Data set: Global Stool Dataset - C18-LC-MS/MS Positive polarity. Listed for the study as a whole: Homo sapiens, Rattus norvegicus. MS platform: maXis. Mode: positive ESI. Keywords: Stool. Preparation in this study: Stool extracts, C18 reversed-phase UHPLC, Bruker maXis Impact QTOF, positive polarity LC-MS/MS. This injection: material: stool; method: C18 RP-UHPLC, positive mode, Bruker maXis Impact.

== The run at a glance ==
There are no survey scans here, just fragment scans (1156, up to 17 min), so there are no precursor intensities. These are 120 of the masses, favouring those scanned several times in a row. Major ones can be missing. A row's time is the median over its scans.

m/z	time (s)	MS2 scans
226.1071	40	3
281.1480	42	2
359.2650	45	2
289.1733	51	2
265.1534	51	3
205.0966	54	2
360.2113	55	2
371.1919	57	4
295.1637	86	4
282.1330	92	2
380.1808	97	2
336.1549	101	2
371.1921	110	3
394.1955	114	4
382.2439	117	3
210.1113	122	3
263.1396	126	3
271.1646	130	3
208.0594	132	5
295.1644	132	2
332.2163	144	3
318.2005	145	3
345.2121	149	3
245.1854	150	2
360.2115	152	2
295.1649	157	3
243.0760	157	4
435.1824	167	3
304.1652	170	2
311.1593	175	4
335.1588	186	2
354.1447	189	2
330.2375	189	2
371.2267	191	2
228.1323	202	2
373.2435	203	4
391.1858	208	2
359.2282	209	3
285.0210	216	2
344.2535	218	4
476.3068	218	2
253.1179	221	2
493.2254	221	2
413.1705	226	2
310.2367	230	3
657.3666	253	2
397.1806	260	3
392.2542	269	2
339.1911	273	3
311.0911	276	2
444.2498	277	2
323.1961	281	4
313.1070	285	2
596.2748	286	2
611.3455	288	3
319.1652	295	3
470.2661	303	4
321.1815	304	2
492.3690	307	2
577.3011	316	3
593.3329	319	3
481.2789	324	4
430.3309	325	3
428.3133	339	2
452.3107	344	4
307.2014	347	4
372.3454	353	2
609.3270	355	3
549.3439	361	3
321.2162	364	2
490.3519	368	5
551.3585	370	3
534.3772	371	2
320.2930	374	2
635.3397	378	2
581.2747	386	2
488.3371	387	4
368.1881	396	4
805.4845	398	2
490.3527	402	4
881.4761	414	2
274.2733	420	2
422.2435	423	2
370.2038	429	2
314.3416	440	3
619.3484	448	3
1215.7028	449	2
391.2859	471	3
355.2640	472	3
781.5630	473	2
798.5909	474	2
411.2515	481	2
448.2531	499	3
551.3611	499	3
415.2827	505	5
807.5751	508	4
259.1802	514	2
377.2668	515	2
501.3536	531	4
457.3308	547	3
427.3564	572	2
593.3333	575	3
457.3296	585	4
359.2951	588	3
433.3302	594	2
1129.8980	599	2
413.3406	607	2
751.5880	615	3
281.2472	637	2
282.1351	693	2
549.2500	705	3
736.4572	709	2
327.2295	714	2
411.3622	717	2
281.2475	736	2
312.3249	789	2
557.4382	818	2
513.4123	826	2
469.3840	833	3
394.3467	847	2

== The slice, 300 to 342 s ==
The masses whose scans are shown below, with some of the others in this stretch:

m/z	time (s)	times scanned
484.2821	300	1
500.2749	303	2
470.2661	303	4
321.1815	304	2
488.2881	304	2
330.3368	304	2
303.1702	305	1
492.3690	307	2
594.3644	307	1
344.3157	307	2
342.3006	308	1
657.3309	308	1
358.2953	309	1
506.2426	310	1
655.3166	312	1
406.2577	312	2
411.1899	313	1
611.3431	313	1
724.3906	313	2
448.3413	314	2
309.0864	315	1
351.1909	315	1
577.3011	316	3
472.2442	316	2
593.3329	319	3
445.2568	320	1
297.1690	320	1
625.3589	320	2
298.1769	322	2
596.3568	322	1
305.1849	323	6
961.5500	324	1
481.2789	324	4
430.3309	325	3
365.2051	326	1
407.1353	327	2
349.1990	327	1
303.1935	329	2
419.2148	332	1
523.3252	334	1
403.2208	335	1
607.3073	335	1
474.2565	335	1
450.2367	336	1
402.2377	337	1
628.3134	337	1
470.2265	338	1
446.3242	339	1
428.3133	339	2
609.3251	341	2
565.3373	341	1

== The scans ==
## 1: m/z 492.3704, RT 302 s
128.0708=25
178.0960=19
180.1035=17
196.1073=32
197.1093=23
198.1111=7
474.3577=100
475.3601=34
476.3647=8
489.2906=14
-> Precursor loses H2O to 474.3577. Best ion formula, uncertain: C29H50NO5+. Estimated probability 0.61.

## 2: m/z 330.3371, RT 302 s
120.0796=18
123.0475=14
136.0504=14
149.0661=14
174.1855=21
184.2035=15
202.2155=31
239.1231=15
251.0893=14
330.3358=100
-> Best ion formula, uncertain: C20H44NO2+. Some main peaks are unassigned, so the spectrum may be mixed.

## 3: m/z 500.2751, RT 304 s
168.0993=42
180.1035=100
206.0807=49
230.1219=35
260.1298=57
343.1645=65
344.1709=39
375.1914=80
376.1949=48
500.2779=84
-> No confident match or formula.

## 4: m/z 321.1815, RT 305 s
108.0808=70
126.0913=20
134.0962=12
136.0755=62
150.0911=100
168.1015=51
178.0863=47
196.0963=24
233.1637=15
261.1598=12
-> Ion C17H25N2O4+, likely [M+H]+ of C17H24N2O4; structure open. Estimated probability 0.91.

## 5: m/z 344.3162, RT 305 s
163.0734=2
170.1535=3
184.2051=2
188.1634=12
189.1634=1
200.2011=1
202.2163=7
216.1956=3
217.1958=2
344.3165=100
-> The ion is C20H42NO3+. Estimated probability 0.94.

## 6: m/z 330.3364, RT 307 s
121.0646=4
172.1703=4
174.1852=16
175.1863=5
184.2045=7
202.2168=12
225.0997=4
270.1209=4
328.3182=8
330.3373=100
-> Best ion formula, uncertain: C20H44NO2+.

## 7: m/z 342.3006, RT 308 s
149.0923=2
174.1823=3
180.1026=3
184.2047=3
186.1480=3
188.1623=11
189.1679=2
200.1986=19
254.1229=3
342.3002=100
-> No confident match or formula.

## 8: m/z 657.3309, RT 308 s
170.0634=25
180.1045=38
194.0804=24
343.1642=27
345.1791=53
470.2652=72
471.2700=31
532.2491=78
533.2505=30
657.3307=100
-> Unassigned.

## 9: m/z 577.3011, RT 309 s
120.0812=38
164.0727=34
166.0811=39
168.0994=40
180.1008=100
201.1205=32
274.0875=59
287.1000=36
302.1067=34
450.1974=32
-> Low-mass fragments fit 120.0812 C8H10N+. Commonly read as 120.0812 (phenylalanine immonium), though other structures fit.

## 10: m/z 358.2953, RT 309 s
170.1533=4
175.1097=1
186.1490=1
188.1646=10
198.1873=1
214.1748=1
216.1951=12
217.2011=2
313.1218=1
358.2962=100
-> Best ion formula, uncertain: C20H40NO4+. Estimated probability 0.59.

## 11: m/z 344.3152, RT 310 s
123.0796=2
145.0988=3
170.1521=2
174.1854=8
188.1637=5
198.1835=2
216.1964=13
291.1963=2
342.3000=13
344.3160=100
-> The ion is C20H42NO3+.

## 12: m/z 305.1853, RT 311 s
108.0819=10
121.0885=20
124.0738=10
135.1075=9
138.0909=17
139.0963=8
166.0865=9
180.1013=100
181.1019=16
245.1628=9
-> Formula candidates: C17H25N2O3+, score 0.37.

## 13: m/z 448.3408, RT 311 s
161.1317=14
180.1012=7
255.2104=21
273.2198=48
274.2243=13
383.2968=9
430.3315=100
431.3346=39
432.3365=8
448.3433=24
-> The ion is C27H46NO4+. Estimated probability 1.00. Likely class: Steroids and steroid derivatives.

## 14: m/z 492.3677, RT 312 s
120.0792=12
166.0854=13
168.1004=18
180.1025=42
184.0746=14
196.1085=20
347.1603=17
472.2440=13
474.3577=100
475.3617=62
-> Precursor loses H2O to 474.3577. Best ion formula, uncertain: C29H50NO5+. Estimated probability 0.67.

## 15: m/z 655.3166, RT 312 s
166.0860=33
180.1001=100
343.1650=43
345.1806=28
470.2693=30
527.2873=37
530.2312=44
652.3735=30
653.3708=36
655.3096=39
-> Formula candidates: C40H44N2NaO5+, score 0.19.

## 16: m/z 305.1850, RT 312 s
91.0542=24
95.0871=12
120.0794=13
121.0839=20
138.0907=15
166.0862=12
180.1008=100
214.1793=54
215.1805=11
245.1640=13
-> Precursor loses C2H4O2 to 245.1640. Low-mass fragments fit 91.0542 C7H7+. Commonly read as 91.0542 (benzyl or tropylium), though other structures fit. Formula candidates: C17H25N2O3+, score 0.21.

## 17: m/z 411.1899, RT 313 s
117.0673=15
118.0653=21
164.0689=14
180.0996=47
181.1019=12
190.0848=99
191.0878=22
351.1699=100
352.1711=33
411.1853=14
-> Ion C23H27N2O5+, likely [M+H]+ of C23H26N2O5; structure open. Estimated probability 0.95. Likely class: Carboxylic acids and derivatives.
Possible structures for C23H26N2O5 [M+H]+ (probability): COC(=O)C(CCc1ccccc1)NC1CCc2ccccc2N(CC(=O)O)C1=O (in silico), p=11% | O=C(O)CN1C(=O)C(NC(CCCc2ccccc2)C(=O)O)CCc2ccccc21 (in silico), p=5% | other, p=84%

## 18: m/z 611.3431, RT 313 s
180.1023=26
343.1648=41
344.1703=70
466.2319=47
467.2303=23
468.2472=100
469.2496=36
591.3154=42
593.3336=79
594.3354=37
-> Ion C33H47N4O7+, likely [M+H]+ of C33H46N4O7; structure open. Estimated probability 0.95.
Possible structures for C33H46N4O7 [M+H]+ (probability): CCC1C(C=C2NC(Cc3[nH]c(CC4NC(=O)C(C(C)O)=C4C)c(C)c3CCC(=O)O)=C(CCC(=O)O)C2C)NC(=O)C1C, p=6% | CC=C1C(O)NC(Cc2[nH]c(C=c3[nH]c(=C(O)C4NC(=O)C(C)C4CC)c(C)c3CCC(=O)O)c(CCC(=O)O)c2C)C1C, p=6% | other, p=88%

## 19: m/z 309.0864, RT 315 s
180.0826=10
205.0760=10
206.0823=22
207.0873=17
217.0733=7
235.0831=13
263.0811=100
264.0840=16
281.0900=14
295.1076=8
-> Precursor loses CO to 281.0900, CH2O2 to 263.0811. [M+H]+ of C17H12N2O4, probably Flazin, O=C(O)c1cc2c([nH]c3ccccc32)c(-c2ccc(CO)o2)n1. Estimated probability 0.79. Likely class: Harmala alkaloids.
Possible structures for C17H12N2O4 [M+H]+ (probability): Flazin, O=C(O)c1cc2c([nH]c3ccccc32)c(-c2ccc(CO)o2)n1, p=79% | other, p=21%

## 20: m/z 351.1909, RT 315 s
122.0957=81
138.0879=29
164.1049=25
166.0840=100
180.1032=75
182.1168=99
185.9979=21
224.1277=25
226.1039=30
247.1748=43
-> Best ion formula, uncertain: C18H27N2O5+.

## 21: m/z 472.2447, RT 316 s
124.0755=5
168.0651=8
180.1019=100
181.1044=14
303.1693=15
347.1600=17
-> Formula candidates: C25H34N3O6+, score 0.13.

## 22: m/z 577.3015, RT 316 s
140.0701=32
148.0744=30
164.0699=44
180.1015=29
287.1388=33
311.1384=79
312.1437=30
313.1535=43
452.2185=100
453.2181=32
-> No confident match or formula.

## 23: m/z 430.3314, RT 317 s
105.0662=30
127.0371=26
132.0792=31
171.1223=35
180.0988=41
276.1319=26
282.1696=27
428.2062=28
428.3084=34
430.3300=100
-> Best ion formula, uncertain: C27H44NO3+. A better scan would help confirm this. Some main peaks are unassigned, so the spectrum may be mixed.

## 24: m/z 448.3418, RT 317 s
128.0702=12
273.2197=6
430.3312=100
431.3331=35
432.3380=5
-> The ion is C27H46NO4+. Estimated probability 1.00. Likely class: Steroids and steroid derivatives.

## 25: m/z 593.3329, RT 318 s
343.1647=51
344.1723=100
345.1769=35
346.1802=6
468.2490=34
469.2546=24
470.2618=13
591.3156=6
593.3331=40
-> Ion C33H45N4O6+, likely [M+H]+ of C33H44N4O6; structure open. Estimated probability 0.88. Likely class: Tetrapyrroles and derivatives.
Possible structures for C33H44N4O6 [M+H]+ (probability): CCC1=C(C)C(=O)NC1CC1=NC(=Cc2[nH]c(CC3NC(=O)C(CC)C3C)c(C)c2CCC(=O)O)C(CCC(=O)O)=C1C (in silico), p=12% | CCC=C(C)C(Cc1[nH]c(C=C2N=C(CC3NC(=O)C(C)=C3CC)C(C)=C2CCC(=O)O)c(CCC(=O)O)c1C)NC=O, p=4% | other, p=84%

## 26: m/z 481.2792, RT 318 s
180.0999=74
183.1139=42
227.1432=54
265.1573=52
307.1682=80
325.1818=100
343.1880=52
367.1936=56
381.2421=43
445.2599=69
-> Best ion formula, uncertain: C26H41O8+. A better scan would help confirm this.

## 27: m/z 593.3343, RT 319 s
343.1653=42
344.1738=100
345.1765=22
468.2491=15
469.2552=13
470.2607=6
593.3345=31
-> Ion C33H45N4O6+, likely [M+H]+ of C33H44N4O6; structure open. Estimated probability 0.74. Likely class: Tetrapyrroles and derivatives.
Possible structures for C33H44N4O6 [M+H]+ (probability): CCC1=C(C)C(Cc2[nH]c(C=C3N=C(CC4NC(=O)C(C)C4CC)C(C)=C3CCC(=O)O)c(CCC(=O)O)c2C)NC1=O (in silico), p=16% | other, p=84%

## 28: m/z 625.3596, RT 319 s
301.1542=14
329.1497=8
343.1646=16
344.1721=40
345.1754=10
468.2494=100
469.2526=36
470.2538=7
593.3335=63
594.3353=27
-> Ion C34H49N4O7+, likely [M+H]+ of C34H48N4O7; structure open. Estimated probability 0.94.

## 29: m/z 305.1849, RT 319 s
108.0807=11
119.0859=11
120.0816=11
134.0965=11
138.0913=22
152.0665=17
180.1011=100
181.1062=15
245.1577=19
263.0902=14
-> Low-mass fragments fit 134.0965 C9H12N+, 120.0816 C8H10N+, 119.0859 C9H11+, 108.0807 C7H10N+. Formula candidates: C17H25N2O3+, score 0.17.

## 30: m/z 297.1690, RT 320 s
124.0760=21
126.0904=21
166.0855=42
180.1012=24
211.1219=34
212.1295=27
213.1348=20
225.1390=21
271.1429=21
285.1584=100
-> Low-mass fragments fit 124.0760 C7H10NO+.

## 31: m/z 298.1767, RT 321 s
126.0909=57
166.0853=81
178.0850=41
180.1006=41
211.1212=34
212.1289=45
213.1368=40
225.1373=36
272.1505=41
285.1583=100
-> No confident match or formula.

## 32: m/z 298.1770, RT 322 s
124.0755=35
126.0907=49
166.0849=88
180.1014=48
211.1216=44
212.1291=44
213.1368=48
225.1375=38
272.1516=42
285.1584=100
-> No confident match or formula.

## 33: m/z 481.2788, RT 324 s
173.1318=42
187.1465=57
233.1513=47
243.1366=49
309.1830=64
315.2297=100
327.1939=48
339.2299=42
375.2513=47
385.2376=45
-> Best ion formula, uncertain: C26H41O8+. Estimated probability 0.76.

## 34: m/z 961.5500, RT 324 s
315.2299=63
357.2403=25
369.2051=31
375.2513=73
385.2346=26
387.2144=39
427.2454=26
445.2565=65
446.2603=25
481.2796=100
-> Best ion formula, uncertain: C52H81O16+. Estimated probability 0.56.

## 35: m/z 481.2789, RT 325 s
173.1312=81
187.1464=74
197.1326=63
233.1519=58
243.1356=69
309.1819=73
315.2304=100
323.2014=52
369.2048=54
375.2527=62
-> Best ion formula, uncertain: C26H41O8+. Estimated probability 0.76.

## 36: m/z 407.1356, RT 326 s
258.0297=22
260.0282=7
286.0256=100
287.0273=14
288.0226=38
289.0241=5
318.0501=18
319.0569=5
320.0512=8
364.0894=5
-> [M+H]+ of C20H23ClN2O5, probably Amlodipine metabolite M9, CCOC(=O)c1c(COCCN)nc(C)c(C(=O)OC)c1-c1ccccc1Cl. Some main peaks are unassigned, so the spectrum may be mixed.

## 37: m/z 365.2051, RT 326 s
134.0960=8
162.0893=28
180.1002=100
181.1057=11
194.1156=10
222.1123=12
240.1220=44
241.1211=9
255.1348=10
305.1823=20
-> Precursor loses C2H4O2 to 305.1823. Low-mass fragments fit 134.0960 C9H12N+.

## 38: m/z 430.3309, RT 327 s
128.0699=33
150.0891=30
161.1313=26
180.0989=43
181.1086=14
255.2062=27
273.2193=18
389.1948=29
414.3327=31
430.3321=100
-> Best ion formula, uncertain: C27H44NO3+. Some main peaks are unassigned, so the spectrum may be mixed.

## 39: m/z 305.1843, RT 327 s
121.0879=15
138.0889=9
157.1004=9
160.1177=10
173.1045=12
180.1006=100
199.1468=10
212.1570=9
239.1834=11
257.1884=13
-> Low-mass fragments fit 157.1004 C12H13+. Formula candidates: C17H25N2O3+, score 0.13.

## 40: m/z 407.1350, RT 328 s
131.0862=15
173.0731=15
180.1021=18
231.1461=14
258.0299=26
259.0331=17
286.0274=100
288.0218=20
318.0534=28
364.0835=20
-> Best ion formula, uncertain: C20H24ClN2O5+. Estimated probability 0.75. Likely class: Pyridines and derivatives.

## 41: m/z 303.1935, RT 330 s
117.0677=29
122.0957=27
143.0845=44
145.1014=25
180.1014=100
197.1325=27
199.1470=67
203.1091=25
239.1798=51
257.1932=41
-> Best ion formula, uncertain: C19H27O3+. This spectrum alone may not be enough to confirm it. Some main peaks are unassigned, so the spectrum may be mixed.

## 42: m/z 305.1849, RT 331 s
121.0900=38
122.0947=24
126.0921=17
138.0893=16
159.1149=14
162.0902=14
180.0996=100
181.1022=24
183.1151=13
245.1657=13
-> Low-mass fragments fit 126.0921 C7H12NO+.

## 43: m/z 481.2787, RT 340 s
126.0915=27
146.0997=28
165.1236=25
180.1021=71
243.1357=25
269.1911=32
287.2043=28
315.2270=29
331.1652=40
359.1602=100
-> Unassigned.

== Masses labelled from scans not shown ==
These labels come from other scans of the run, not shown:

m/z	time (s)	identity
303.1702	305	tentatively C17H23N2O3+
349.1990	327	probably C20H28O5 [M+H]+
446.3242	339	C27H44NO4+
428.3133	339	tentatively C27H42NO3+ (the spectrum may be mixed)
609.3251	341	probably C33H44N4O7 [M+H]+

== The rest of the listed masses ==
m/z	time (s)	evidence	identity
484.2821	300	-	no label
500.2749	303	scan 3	no label
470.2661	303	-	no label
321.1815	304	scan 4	probably C17H24N2O4 [M+H]+
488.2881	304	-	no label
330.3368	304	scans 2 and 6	tentatively C20H44NO2+ (the spectrum may be mixed)
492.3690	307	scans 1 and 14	tentatively C29H50NO5+
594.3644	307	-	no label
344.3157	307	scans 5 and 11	C20H42NO3+
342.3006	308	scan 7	no label
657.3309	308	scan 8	no label
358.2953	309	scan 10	tentatively C20H40NO4+
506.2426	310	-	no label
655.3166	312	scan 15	no label
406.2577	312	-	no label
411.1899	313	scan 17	probably C23H26N2O5 [M+H]+
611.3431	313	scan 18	probably C33H46N4O7 [M+H]+
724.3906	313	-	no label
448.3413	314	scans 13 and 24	C27H46NO4+
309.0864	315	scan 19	likely Flazin, C17H12N2O4 [M+H]+
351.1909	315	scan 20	tentatively C18H27N2O5+
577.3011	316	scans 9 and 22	no label
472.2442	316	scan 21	no label
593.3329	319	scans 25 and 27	probably C33H44N4O6 [M+H]+
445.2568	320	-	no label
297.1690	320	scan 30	no label
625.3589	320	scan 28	probably C34H48N4O7 [M+H]+
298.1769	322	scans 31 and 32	no label
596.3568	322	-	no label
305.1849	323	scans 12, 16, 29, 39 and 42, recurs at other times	no label (perhaps background, or a peak's tail)
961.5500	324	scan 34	tentatively C52H81O16+
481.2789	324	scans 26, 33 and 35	tentatively C26H41O8+
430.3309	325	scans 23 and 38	tentatively C27H44NO3+ (the spectrum may be mixed)
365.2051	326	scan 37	no label
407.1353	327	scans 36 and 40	likely Amlodipine metabolite M9, C20H23ClN2O5 [M+H]+ (the spectrum may be mixed)
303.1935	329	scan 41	tentatively C19H27O3+ (the spectrum may be mixed)
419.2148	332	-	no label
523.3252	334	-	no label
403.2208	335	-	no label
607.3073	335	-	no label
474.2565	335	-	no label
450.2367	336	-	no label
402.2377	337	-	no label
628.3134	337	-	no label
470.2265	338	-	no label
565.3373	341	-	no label